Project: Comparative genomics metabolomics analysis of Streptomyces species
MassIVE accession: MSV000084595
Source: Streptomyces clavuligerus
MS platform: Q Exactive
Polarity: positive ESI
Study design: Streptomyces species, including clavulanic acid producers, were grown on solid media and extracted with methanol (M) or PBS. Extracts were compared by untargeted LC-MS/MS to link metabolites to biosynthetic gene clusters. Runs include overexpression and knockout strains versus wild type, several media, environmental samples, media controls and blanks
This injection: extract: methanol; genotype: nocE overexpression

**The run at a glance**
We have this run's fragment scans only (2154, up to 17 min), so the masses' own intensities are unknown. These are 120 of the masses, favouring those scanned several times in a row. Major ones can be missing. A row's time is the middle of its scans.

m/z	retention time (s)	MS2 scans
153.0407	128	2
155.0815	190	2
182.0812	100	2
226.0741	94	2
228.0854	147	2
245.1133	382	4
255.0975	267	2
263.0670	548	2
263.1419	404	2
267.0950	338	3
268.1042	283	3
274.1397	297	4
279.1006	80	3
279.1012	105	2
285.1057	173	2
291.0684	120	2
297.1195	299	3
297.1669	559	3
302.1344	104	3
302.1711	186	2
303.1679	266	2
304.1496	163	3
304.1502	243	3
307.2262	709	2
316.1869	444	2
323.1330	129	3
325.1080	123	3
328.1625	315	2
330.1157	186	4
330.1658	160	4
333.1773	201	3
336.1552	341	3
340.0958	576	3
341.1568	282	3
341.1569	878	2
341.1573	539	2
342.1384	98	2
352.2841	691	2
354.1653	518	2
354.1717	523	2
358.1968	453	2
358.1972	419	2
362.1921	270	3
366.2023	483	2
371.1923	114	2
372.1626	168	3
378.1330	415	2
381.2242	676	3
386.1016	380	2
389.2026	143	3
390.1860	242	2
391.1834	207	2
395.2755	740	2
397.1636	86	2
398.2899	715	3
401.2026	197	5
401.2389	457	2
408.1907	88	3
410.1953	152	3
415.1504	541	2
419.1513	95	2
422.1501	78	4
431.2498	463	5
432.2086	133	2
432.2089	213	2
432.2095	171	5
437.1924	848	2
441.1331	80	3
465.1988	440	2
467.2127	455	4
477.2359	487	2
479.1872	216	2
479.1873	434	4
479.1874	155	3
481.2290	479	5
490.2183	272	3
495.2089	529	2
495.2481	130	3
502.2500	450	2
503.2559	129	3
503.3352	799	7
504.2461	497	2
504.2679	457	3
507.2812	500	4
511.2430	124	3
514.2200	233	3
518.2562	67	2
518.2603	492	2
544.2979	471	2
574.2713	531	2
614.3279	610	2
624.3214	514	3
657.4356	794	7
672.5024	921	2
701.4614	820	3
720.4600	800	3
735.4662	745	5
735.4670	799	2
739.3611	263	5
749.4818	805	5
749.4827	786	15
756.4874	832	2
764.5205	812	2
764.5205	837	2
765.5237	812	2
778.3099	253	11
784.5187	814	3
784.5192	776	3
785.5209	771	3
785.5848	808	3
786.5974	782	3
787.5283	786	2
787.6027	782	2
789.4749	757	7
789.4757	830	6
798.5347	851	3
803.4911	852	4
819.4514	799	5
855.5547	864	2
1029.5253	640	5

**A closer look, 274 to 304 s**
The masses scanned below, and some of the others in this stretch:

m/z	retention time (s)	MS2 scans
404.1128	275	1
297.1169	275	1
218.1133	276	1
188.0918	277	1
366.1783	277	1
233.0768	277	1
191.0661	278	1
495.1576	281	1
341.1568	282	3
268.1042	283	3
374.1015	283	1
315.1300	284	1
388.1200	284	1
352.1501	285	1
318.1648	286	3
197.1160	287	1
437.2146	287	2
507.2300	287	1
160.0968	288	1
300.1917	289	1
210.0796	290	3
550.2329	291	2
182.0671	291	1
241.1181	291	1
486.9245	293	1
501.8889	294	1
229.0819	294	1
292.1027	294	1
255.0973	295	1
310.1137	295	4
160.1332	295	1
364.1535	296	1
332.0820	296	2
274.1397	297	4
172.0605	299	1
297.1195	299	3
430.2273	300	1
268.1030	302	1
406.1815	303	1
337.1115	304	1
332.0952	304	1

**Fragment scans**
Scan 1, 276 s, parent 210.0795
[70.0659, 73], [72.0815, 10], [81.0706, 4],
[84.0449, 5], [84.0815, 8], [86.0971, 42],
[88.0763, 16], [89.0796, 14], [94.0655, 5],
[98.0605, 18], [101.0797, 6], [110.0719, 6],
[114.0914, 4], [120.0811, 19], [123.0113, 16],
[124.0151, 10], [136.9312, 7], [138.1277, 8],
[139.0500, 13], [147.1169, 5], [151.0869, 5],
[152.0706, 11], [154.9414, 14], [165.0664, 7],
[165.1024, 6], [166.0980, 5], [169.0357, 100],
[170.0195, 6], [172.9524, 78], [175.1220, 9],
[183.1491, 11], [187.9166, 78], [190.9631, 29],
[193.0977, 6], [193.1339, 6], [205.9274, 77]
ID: Ion formula probably C7H16NO4S+. A better scan would help confirm this. Much of the strong signal is not assigned to this ion.

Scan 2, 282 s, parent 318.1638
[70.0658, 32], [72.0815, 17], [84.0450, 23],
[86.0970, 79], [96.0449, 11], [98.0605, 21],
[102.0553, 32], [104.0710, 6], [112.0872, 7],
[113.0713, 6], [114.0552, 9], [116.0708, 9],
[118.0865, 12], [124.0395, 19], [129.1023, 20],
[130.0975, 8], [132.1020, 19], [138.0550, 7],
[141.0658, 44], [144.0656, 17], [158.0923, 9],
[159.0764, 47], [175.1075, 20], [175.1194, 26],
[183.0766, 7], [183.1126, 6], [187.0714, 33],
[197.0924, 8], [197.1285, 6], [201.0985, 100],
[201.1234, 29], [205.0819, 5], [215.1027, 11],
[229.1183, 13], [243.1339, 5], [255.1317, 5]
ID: Fragments with one fitting formula: 132.1020 C6H14NO2+, 130.0975 C5H12N3O+, 129.1023 C6H13N2O+, 118.0865 C5H12NO2+, 116.0708 C5H10NO2+, 114.0552 C5H8NO2+, 113.0713 C5H9N2O+, 112.0872 C5H10N3+, 104.0710 C4H10NO2+, 102.0553 C4H8NO2+, 98.0605 C5H8NO+, 96.0449 C5H6NO+, 86.0970 C5H12N+, 84.0450 C4H6NO+, 72.0815 C4H10N+, 70.0658 C4H8N+. Commonly read as 86.0970 (leucine or isoleucine immonium), 84.0450 (glutamate or glutamine fragment), 70.0658 (proline immonium), though other structures fit.

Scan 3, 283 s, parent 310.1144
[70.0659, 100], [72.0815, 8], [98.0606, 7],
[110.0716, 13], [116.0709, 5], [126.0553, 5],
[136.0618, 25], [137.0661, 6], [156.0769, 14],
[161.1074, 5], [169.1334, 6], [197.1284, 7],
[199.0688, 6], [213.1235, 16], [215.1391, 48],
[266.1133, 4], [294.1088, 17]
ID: Ion C12H16N5O5+, likely [M+H]+ of C12H15N5O5; structure open. A better scan would help confirm this.
Candidates for C12H15N5O5 [M+H]+, with the chance of each:
  CC(=O)OC1C(O)C(CO)OC1n1cnc2c(N)ncnc21: 7%
  CC(=O)OC1C(CO)OC(n2cnc3c(N)ncnc32)C1O: 6%
  something else: 87%
Peak assignments:
  70.0659 C4H8N+
  72.0815 C4H10N+
  98.0606 C5H8NO+
  110.0716 C5H8N3+
  116.0709 C5H10NO2+ loss of C7H6N4O3
  126.0553 C6H8NO2+ loss of C6H8N4O3
  136.0618 C5H6N5+ loss of C7H10O5
  156.0769 C6H10N3O2+ loss of C6H6N2O3
  161.1074 C10H13N2+ loss of C2H3N3O5

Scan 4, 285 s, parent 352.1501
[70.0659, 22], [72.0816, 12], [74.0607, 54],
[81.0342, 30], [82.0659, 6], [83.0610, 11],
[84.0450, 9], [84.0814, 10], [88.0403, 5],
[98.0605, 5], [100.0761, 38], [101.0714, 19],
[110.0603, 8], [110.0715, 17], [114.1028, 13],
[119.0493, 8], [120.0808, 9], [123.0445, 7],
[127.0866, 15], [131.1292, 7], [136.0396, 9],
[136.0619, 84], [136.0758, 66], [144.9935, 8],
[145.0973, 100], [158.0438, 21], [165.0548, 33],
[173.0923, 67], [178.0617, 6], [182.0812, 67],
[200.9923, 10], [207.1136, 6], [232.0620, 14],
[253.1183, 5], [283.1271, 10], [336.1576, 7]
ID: Ion formula probably C16H22N3O6+.
Peak assignments:
  70.0659 C4H8N+
  72.0816 C4H10N+
  74.0607 C3H8NO+
  81.0342 C5H5O+
  82.0659 C5H8N+
  83.0610 C4H7N2+
  84.0450 C4H6NO+
  84.0814 C5H10N+
  88.0403 C3H6NO2+
  98.0605 C5H8NO+
  100.0761 C5H10NO+
  101.0714 C4H9N2O+
  110.0603 C6H8NO+
  110.0715 C5H8N3+
  114.1028 C5H12N3+
  119.0493 C8H7O+
  120.0808 C8H10N+
  123.0445 C7H7O2+
  127.0866 C6H11N2O+
  136.0396 C7H6NO2+
  136.0758 C8H10NO+
  145.0973 C6H13N2O2+
  165.0548 C9H9O3+ loss of C7H13N3O3
  173.0923 C7H13N2O3+ loss of C9H9NO3
  178.0617 C8H8N3O2+ loss of C8H14O4
  182.0812 C9H12NO3+ loss of C7H10N2O3
  207.1136 C11H15N2O2+ loss of C5H7NO4
  253.1183 C12H17N2O4+ loss of C4H5NO2

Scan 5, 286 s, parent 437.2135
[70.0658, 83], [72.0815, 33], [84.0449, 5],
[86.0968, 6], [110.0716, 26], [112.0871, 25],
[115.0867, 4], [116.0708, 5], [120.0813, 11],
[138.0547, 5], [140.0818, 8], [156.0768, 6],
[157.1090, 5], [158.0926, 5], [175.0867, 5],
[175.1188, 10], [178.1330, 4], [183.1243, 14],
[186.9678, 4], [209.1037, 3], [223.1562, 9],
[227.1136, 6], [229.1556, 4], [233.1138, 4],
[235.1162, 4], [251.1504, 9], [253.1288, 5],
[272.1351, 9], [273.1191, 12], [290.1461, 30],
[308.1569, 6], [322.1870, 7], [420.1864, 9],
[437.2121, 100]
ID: Fragments with one fitting formula: 158.0926 C6H12N3O2+, 157.1090 C6H13N4O+, 156.0768 C6H10N3O2+, 140.0818 C6H10N3O+, 120.0813 C8H10N+, 116.0708 C5H10NO2+, 115.0867 C5H11N2O+, 112.0871 C5H10N3+, 110.0716 C5H8N3+, 86.0968 C5H12N+, 84.0449 C4H6NO+, 72.0815 C4H10N+, 70.0658 C4H8N+. Commonly read as 110.0716 (histidine immonium), 70.0658 (proline immonium), though other structures fit.

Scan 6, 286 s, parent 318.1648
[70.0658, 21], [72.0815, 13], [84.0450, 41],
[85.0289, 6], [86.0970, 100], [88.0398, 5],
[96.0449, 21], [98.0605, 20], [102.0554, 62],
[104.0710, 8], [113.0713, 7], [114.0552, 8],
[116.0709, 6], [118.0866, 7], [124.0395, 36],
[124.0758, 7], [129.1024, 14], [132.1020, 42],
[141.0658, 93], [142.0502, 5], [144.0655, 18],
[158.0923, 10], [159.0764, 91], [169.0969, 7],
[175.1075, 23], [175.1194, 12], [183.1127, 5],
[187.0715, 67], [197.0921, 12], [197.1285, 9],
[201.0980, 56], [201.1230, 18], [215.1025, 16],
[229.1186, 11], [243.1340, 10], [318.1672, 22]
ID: Ion C13H24N3O6+, likely [M+H]+ of C13H23N3O6; structure open.
Candidates for C13H23N3O6 [M+H]+, with the chance of each:
  Glu-Gly-Ile, CCC(C)C(NC(=O)CNC(=O)C(N)CCC(=O)O)C(=O)O: 9%
  Glu-Gly-Leu, CC(C)CC(NC(=O)CNC(=O)C(N)CCC(=O)O)C(=O)O: 4%
  Gly-Glu-Ile, CCC(C)C(NC(=O)C(CCC(=O)O)NC(=O)CN)C(=O)O: 4%
  Gly-Glu-Leu, CC(C)CC(NC(=O)C(CCC(=O)O)NC(=O)CN)C(=O)O: 3%
  something else: 80%
Peak assignments:
  70.0658 C4H8N+
  72.0815 C4H10N+
  84.0450 C4H6NO+
  85.0289 C4H5O2+
  86.0970 C5H12N+
  88.0398 C3H6NO2+
  96.0449 C5H6NO+
  98.0605 C5H8NO+
  102.0554 C4H8NO2+
  104.0710 C4H10NO2+
  113.0713 C5H9N2O+
  114.0552 C5H8NO2+
  116.0709 C5H10NO2+
  118.0866 C5H12NO2+
  124.0395 C6H6NO2+ loss of C7H18N2O4
  124.0758 C7H10NO+ loss of C6H14N2O5
  129.1024 C6H13N2O+ loss of C7H11NO5
  132.1020 C6H14NO2+ loss of C7H10N2O4
  141.0658 C6H9N2O2+ loss of C7H15NO4
  142.0502 C6H8NO3+ loss of C7H16N2O3
  144.0655 C6H10NO3+ loss of C7H14N2O3
  158.0923 C6H12N3O2+ loss of C7H12O4
  159.0764 C6H11N2O3+ loss of C7H13NO3
  169.0969 C8H13N2O2+ loss of C5H11NO4
  175.1075 C7H15N2O3+ loss of C6H9NO3
  183.1127 C9H15N2O2+ loss of C4H9NO4
  187.0715 C7H11N2O4+ loss of C6H13NO2
  197.0921 C9H13N2O3+ loss of C4H11NO3
  197.1285 C10H17N2O2+ loss of C3H7NO4
  201.1230 C9H17N2O3+ loss of C4H7NO3
  215.1025 C9H15N2O4+ loss of C4H9NO2
  229.1186 C10H17N2O4+ loss of C3H7NO2
  243.1340 C11H19N2O4+ loss of C2H5NO2
  318.1672 C13H24N3O6+ (precursor)

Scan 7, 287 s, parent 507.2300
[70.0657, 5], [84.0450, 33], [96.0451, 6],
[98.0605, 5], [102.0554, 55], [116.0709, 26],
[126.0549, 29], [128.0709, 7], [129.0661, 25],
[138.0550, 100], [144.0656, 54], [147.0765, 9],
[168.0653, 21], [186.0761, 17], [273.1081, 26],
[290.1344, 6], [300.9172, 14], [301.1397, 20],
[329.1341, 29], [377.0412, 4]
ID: Ion C20H35N4O11+, likely [M+H]+ of C20H34N4O11; structure open.
Peak assignments:
  70.0657 C4H8N+
  84.0450 C4H6NO+
  96.0451 C5H6NO+
  98.0605 C5H8NO+
  102.0554 C4H8NO2+
  116.0709 C5H10NO2+
  126.0549 C6H8NO2+
  128.0709 C6H10NO2+
  129.0661 C5H9N2O2+
  138.0550 C7H8NO2+
  144.0656 C6H10NO3+
  147.0765 C5H11N2O3+
  168.0653 C8H10NO3+
  186.0761 C8H12NO4+
  273.1081 C11H17N2O6+
  290.1344 C11H20N3O6+
  301.1397 C13H21N2O6+
  329.1341 C14H21N2O7+ loss of C6H14N2O4

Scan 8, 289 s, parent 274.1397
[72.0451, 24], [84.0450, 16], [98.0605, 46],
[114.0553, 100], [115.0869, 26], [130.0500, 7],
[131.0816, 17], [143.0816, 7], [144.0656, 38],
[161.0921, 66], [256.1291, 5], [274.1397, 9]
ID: Ion C11H20N3O5+, likely [M+H]+ of C11H19N3O5; structure open.
Candidates for C11H19N3O5 [M+H]+, with the chance of each:
  CNC(=O)CCC(NC(=O)CCNC(C)=O)C(=O)O (in silico): 13%
  CC(=O)NC(C)C(=O)NC(C)C(=O)NC(C)C(=O)O: 12%
  something else: 75%
Peak assignments:
  72.0451 C3H6NO+
  84.0450 C4H6NO+ loss of C7H14N2O4
  98.0605 C5H8NO+ loss of C6H12N2O4
  114.0553 C5H8NO2+ loss of C6H12N2O3
  115.0869 C5H11N2O+ loss of C6H9NO4
  130.0500 C5H8NO3+ loss of C6H12N2O2
  131.0816 C5H11N2O2+ loss of C6H9NO3
  143.0816 C6H11N2O2+ loss of C5H9NO3
  144.0656 C6H10NO3+ loss of C5H10N2O2
  161.0921 C6H13N2O3+ loss of C5H7NO2
  256.1291 C11H18N3O4+ loss of H2O
  274.1397 C11H20N3O5+ (precursor)

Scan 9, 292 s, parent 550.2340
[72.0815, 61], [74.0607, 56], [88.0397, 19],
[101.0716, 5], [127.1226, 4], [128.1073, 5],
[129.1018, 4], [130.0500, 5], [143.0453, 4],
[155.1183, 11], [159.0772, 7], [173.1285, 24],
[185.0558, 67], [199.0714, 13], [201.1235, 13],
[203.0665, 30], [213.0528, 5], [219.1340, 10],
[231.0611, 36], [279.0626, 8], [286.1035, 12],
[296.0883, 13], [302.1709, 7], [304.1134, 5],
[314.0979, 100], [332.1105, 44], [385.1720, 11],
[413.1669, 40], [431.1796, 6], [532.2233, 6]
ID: Fragments with one fitting formula: 173.1285 C8H17N2O2+, 159.0772 C6H11N2O3+, 155.1183 C8H15N2O+, 128.1073 C7H14NO+, 88.0397 C3H6NO2+, 74.0607 C3H8NO+, 72.0815 C4H10N+.

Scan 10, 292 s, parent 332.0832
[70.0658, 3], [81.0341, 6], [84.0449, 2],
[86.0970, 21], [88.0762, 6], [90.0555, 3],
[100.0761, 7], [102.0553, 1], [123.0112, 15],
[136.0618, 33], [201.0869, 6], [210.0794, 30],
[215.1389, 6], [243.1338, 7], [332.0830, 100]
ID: Fragments with one fitting formula: 136.0618 C5H6N5+, 100.0761 C5H10NO+, 90.0555 C3H8NO2+, 88.0762 C4H10NO+, 86.0970 C5H12N+, 84.0449 C4H6NO+, 81.0341 C5H5O+, 70.0658 C4H8N+. Commonly read as 136.0618 (protonated adenine), 86.0970 (leucine or isoleucine immonium), though other structures fit.

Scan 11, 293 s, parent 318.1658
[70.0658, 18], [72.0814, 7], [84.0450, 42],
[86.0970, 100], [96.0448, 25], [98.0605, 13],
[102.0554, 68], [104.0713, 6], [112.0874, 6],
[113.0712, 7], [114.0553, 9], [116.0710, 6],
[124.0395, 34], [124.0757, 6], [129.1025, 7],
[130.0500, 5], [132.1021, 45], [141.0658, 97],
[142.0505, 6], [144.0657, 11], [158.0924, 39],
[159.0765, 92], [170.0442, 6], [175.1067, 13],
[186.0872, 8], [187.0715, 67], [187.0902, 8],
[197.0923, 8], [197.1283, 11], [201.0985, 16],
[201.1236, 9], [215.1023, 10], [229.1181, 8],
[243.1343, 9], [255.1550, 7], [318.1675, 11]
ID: Ion C13H24N3O6+, likely [M+H]+ of C13H23N3O6; structure open.
Candidates for C13H23N3O6 [M+H]+, with the chance of each:
  Glu-Gly-Ile, CCC(C)C(NC(=O)CNC(=O)C(N)CCC(=O)O)C(=O)O: 9%
  Glu-Gly-Leu, CC(C)CC(NC(=O)CNC(=O)C(N)CCC(=O)O)C(=O)O: 4%
  Gly-Glu-Ile, CCC(C)C(NC(=O)C(CCC(=O)O)NC(=O)CN)C(=O)O: 4%
  Gly-Glu-Leu, CC(C)CC(NC(=O)C(CCC(=O)O)NC(=O)CN)C(=O)O: 3%
  something else: 80%
Peak assignments:
  70.0658 C4H8N+
  72.0814 C4H10N+
  84.0450 C4H6NO+
  86.0970 C5H12N+
  96.0448 C5H6NO+
  98.0605 C5H8NO+
  102.0554 C4H8NO2+
  104.0713 C4H10NO2+
  112.0874 C5H10N3+
  113.0712 C5H9N2O+
  114.0553 C5H8NO2+
  116.0710 C5H10NO2+
  124.0395 C6H6NO2+ loss of C7H18N2O4
  124.0757 C7H10NO+ loss of C6H14N2O5
  129.1025 C6H13N2O+ loss of C7H11NO5
  130.0500 C5H8NO3+ loss of C8H16N2O3
  132.1021 C6H14NO2+ loss of C7H10N2O4
  141.0658 C6H9N2O2+ loss of C7H15NO4
  142.0505 C6H8NO3+ loss of C7H16N2O3
  144.0657 C6H10NO3+ loss of C7H14N2O3
  158.0924 C6H12N3O2+ loss of C7H12O4
  159.0765 C6H11N2O3+ loss of C7H13NO3
  170.0442 C7H8NO4+ loss of C6H16N2O2
  186.0872 C7H12N3O3+ loss of C6H12O3
  187.0715 C7H11N2O4+ loss of C6H13NO2
  197.0923 C9H13N2O3+ loss of C4H11NO3
  197.1283 C10H17N2O2+ loss of C3H7NO4
  201.1236 C9H17N2O3+ loss of C4H7NO3
  215.1023 C9H15N2O4+ loss of C4H9NO2
  229.1181 C10H17N2O4+ loss of C3H7NO2
  243.1343 C11H19N2O4+ loss of C2H5NO2
  318.1675 C13H24N3O6+ (precursor)

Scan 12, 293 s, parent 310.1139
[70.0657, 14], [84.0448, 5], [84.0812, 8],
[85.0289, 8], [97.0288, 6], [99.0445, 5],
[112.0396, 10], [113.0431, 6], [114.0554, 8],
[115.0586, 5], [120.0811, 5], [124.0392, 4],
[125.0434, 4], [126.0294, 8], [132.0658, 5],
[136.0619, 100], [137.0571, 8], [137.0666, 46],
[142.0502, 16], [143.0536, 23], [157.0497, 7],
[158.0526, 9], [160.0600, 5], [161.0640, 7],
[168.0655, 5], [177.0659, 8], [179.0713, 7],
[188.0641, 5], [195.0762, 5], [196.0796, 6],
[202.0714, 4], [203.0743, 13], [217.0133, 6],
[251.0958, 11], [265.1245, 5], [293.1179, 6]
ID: Ion formula probably C12H16N5O5+.
Peak assignments:
  70.0657 C4H8N+
  84.0448 C4H6NO+
  84.0812 C5H10N+
  85.0289 C4H5O2+
  97.0288 C5H5O2+
  99.0445 C5H7O2+
  112.0396 C5H6NO2+ loss of C7H10N4O3
  114.0554 C5H8NO2+ loss of C7H8N4O3
  120.0811 C8H10N+ loss of C4H6N4O5
  124.0392 C6H6NO2+ loss of C6H10N4O3
  126.0294 C4H4N3O2+ loss of C8H12N2O3
  132.0658 C5H10NO3+ loss of C7H6N4O2
  136.0619 C5H6N5+ loss of C7H10O5
  142.0502 C6H8NO3+ loss of C6H8N4O2
  157.0497 C7H9O4+ loss of C5H7N5O
  160.0600 C6H10NO4+ loss of C6H6N4O
  168.0655 C8H10NO3+ loss of C4H6N4O2
  177.0659 C9H9N2O2+ loss of C3H7N3O3
  195.0762 C9H11N2O3+ loss of C3H5N3O2
  202.0714 C8H12NO5+ loss of C4H4N4

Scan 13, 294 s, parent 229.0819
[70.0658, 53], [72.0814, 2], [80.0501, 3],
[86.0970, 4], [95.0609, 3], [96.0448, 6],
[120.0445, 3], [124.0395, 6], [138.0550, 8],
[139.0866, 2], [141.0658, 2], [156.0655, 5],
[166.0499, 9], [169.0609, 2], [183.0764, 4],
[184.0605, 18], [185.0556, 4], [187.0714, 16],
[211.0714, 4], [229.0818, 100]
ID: Composition C9H13N2O5+; not identified further.
Peak assignments:
  70.0658 C4H8N+ loss of C5H5NO5
  72.0814 C4H10N+ loss of C5H3NO5
  80.0501 C5H6N+ loss of C4H7NO5
  95.0609 C5H7N2+ loss of C4H6O5
  96.0448 C5H6NO+ loss of C4H7NO4
  120.0445 C7H6NO+ loss of C2H7NO4
  124.0395 C6H6NO2+ loss of C3H7NO3
  138.0550 C7H8NO2+ loss of C2H5NO3
  139.0866 C7H11N2O+ loss of C2H2O4
  141.0658 C6H9N2O2+ loss of C3H4O3
  156.0655 C7H10NO3+ loss of C2H3NO2
  166.0499 C8H8NO3+ loss of CH5NO2
  169.0609 C7H9N2O3+ loss of C2H4O2
  183.0764 C8H11N2O3+ loss of CH2O2
  184.0605 C8H10NO4+ loss of CH3NO
  185.0556 C7H9N2O4+ loss of C2H4O
  187.0714 C7H11N2O4+ loss of C2H2O
  211.0714 C9H11N2O4+ loss of H2O
  229.0818 C9H13N2O5+ (precursor)

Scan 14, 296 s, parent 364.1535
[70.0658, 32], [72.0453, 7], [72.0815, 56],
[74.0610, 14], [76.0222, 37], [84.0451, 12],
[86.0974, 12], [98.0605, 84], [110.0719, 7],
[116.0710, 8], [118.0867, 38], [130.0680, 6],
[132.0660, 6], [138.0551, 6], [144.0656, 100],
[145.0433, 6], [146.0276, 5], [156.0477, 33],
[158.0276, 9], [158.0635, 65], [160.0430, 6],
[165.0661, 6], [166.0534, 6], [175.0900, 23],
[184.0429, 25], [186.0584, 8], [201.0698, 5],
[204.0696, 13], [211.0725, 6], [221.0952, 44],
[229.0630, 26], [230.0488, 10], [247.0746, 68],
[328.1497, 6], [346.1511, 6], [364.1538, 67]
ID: [M+H]+ of C14H25N3O6S; a weak lead is Acv tripeptide, CC(C)C(NC(=O)C(CS)NC(=O)CCCC(N)C(=O)O)C(=O)O or something close to it.
Candidates for C14H25N3O6S [M+H]+, with the chance of each:
  Acv tripeptide, CC(C)C(NC(=O)C(CS)NC(=O)CCCC(N)C(=O)O)C(=O)O: 37%
  something else: 63%
Peak assignments:
  70.0658 C4H8N+
  72.0453 C3H6NO+
  72.0815 C4H10N+
  74.0610 C3H8NO+
  76.0222 C2H6NS+
  84.0451 C4H6NO+
  86.0974 C5H12N+
  98.0605 C5H8NO+
  110.0719 C5H8N3+
  116.0710 C5H10NO2+
  118.0867 C5H12NO2+
  130.0680 C6H12NS+
  132.0660 C5H10NO3+
  138.0551 C7H8NO2+
  144.0656 C6H10NO3+
  145.0433 C5H9N2OS+
  146.0276 C5H8NO2S+
  156.0477 C7H10NOS+
  158.0276 C6H8NO2S+
  158.0635 C7H12NOS+
  160.0430 C6H10NO2S+
  165.0661 C8H9N2O2+
  166.0534 C5H12NO3S+ loss of C9H14N2O3
  175.0900 C7H15N2OS+ loss of C7H11NO5
  184.0429 C8H10NO2S+ loss of C6H16N2O4
  186.0584 C8H12NO2S+ loss of C6H14N2O4
  201.0698 C8H13N2O2S+ loss of C6H13NO4
  204.0696 C8H14NO3S+ loss of C6H12N2O3
  211.0725 C9H11N2O4+
  221.0952 C8H17N2O3S+ loss of C6H9NO3
  230.0488 C9H12NO4S+ loss of C5H14N2O2
  247.0746 C9H15N2O4S+ loss of C5H11NO2
  364.1538 C14H26N3O6S+ (precursor)

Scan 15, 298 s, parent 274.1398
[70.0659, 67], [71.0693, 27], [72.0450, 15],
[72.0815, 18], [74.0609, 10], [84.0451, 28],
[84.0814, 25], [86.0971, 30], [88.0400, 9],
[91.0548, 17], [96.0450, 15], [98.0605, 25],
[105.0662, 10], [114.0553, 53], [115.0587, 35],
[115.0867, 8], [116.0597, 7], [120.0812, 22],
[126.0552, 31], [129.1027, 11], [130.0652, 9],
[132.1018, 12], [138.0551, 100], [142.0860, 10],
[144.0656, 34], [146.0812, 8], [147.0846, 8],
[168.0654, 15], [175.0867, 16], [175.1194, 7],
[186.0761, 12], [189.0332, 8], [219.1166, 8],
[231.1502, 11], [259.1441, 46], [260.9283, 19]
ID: Ion formula probably C11H20N3O5+. A better scan would help confirm this.
Peak assignments:
  70.0659 C4H8N+
  72.0450 C3H6NO+
  72.0815 C4H10N+
  74.0609 C3H8NO+
  84.0451 C4H6NO+ loss of C7H14N2O4
  84.0814 C5H10N+ loss of C6H10N2O5
  86.0971 C5H12N+ loss of C6H8N2O5
  88.0400 C3H6NO2+ loss of C8H14N2O3
  91.0548 C7H7+ loss of C4H13N3O5
  96.0450 C5H6NO+ loss of C6H14N2O4
  98.0605 C5H8NO+ loss of C6H12N2O4
  105.0662 C3H9N2O2+ loss of C8H11NO3
  114.0553 C5H8NO2+ loss of C6H12N2O3
  115.0867 C5H11N2O+ loss of C6H9NO4
  120.0812 C8H10N+ loss of C3H10N2O5
  126.0552 C6H8NO2+ loss of C5H12N2O3
  129.1027 C6H13N2O+ loss of C5H7NO4
  130.0652 C9H8N+
  132.1018 C6H14NO2+ loss of C5H6N2O3
  138.0551 C7H8NO2+ loss of C4H12N2O3
  142.0860 C7H12NO2+ loss of C4H8N2O3
  144.0656 C6H10NO3+ loss of C5H10N2O2
  146.0812 C6H12NO3+ loss of C5H8N2O2
  168.0654 C8H10NO3+ loss of C3H10N2O2
  175.0867 C10H11N2O+
  186.0761 C8H12NO4+ loss of C3H8N2O

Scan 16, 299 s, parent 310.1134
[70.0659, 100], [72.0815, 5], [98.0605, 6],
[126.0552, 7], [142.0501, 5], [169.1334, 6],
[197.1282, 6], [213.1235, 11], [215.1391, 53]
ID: Ion C11H20NO9+, likely [M+H]+ of C11H19NO9; structure open. This ion alone may not settle the call.
Peak assignments:
  70.0659 C4H8N+
  72.0815 C4H10N+
  98.0605 C5H8NO+
  126.0552 C6H8NO2+ loss of C5H12O7
  142.0501 C6H8NO3+ loss of C5H12O6

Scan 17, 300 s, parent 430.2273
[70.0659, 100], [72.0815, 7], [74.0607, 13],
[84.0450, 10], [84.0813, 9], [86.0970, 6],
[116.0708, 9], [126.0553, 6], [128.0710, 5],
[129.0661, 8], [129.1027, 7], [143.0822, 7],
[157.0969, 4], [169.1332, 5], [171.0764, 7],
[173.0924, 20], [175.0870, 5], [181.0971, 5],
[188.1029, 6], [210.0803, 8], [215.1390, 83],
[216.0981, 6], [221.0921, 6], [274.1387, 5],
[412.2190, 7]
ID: Ion C18H32N5O7+, likely [M+H]+ of C18H31N5O7; structure open.
Candidates for C18H31N5O7 [M+H]+, with the chance of each:
  CC(C)C(NC(=O)C1CCCN1C(=O)C(CO)NC(=O)C(N)CCC(N)=O)C(=O)O (in silico): 13%
  something else: 87%
Peak assignments:
  70.0659 C4H8N+
  72.0815 C4H10N+
  74.0607 C3H8NO+
  84.0450 C4H6NO+
  84.0813 C5H10N+
  86.0970 C5H12N+
  116.0708 C5H10NO2+
  126.0553 C6H8NO2+
  128.0710 C6H10NO2+
  129.0661 C5H9N2O2+
  129.1027 C6H13N2O+
  143.0822 C6H11N2O2+
  157.0969 C7H13N2O2+
  169.1332 C9H17N2O+
  171.0764 C7H11N2O3+
  173.0924 C7H13N2O3+
  175.0870 C10H11N2O+
  181.0971 C9H13N2O2+
  188.1029 C7H14N3O3+
  215.1390 C10H19N2O3+
  216.0981 C8H14N3O4+
  221.0921 C11H13N2O3+
  412.2190 C18H30N5O6+ loss of H2O

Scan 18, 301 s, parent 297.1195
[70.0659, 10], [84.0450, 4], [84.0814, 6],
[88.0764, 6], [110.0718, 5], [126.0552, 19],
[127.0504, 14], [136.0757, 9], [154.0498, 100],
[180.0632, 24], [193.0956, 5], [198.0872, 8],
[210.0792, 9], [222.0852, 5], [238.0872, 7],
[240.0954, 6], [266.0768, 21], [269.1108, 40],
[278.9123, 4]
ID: Fragments with one fitting formula: 154.0498 C7H8NO3+, 136.0757 C8H10NO+, 127.0504 C5H7N2O2+, 126.0552 C6H8NO2+, 88.0764 C4H10NO+, 84.0814 C5H10N+.

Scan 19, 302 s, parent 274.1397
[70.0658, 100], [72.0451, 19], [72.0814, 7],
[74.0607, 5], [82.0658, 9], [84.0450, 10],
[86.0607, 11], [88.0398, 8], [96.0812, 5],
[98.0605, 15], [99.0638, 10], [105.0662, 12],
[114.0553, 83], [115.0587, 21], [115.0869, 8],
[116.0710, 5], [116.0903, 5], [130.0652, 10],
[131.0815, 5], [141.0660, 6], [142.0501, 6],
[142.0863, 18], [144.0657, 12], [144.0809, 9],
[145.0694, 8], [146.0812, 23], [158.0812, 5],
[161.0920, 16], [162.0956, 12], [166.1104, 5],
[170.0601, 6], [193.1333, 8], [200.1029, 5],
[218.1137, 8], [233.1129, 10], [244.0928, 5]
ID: Ion formula probably C11H20N3O5+.
Peak assignments:
  70.0658 C4H8N+
  72.0451 C3H6NO+
  72.0814 C4H10N+
  74.0607 C3H8NO+
  82.0658 C5H8N+ loss of C6H12N2O5
  84.0450 C4H6NO+ loss of C7H14N2O4
  86.0607 C4H8NO+ loss of C7H12N2O4
  88.0398 C3H6NO2+ loss of C8H14N2O3
  96.0812 C6H10N+ loss of C5H10N2O5
  98.0605 C5H8NO+ loss of C6H12N2O4
  105.0662 C3H9N2O2+ loss of C8H11NO3
  114.0553 C5H8NO2+ loss of C6H12N2O3
  115.0869 C5H11N2O+ loss of C6H9NO4
  116.0710 C5H10NO2+ loss of C6H10N2O3
  130.0652 C9H8N+
  131.0815 C5H11N2O2+ loss of C6H9NO3
  141.0660 C6H9N2O2+ loss of C5H11NO3
  142.0501 C6H8NO3+ loss of C5H12N2O2
  142.0863 C7H12NO2+ loss of C4H8N2O3
  144.0657 C6H10NO3+ loss of C5H10N2O2
  144.0809 C10H10N+
  146.0812 C6H12NO3+ loss of C5H8N2O2
  158.0812 C7H12NO3+ loss of C4H8N2O2
  161.0920 C6H13N2O3+ loss of C5H7NO2
  200.1029 C8H14N3O3+ loss of C3H6O2
  218.1137 C8H16N3O4+ loss of C3H4O
  233.1129 C9H17N2O5+ loss of C2H3N
  244.0928 C9H14N3O5+ loss of C2H6

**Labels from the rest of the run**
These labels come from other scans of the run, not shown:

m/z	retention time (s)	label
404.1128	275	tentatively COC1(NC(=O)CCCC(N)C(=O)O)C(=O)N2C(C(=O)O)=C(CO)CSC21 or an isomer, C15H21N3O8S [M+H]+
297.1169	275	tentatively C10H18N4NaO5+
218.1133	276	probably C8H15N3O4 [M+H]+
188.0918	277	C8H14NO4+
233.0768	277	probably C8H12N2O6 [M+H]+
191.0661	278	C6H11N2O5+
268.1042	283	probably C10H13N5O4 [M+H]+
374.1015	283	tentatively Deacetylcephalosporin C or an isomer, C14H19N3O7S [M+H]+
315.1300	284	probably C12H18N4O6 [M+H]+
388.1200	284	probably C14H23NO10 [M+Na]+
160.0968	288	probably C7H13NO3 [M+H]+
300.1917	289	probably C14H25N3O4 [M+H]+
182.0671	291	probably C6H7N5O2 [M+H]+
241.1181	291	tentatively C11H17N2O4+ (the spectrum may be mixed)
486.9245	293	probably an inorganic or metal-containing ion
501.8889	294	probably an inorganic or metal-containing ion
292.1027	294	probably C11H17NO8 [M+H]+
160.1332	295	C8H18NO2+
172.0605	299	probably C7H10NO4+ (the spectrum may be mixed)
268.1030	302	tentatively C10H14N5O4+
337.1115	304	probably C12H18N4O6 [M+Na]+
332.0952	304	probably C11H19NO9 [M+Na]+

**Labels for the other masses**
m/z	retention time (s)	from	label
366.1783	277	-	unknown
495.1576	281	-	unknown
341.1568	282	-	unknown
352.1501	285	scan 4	tentatively C16H22N3O6+
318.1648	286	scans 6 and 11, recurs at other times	probably C13H23N3O6 [M+H]+ (perhaps background, or a peak's tail)
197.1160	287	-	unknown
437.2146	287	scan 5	unknown
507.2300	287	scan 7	probably C20H34N4O11 [M+H]+
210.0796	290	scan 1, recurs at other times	tentatively C7H16NO4S+ (the spectrum may be mixed) (perhaps background, or a peak's tail)
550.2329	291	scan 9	unknown
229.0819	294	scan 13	C9H13N2O5+
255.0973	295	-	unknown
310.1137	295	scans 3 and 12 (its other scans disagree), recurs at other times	probably C12H15N5O5 [M+H]+ (perhaps background, or a peak's tail)
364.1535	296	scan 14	tentatively Acv tripeptide or an isomer, C14H25N3O6S [M+H]+
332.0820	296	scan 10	unknown
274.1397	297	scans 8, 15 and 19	probably C11H19N3O5 [M+H]+
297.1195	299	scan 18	unknown
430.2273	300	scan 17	probably C18H31N5O7 [M+H]+
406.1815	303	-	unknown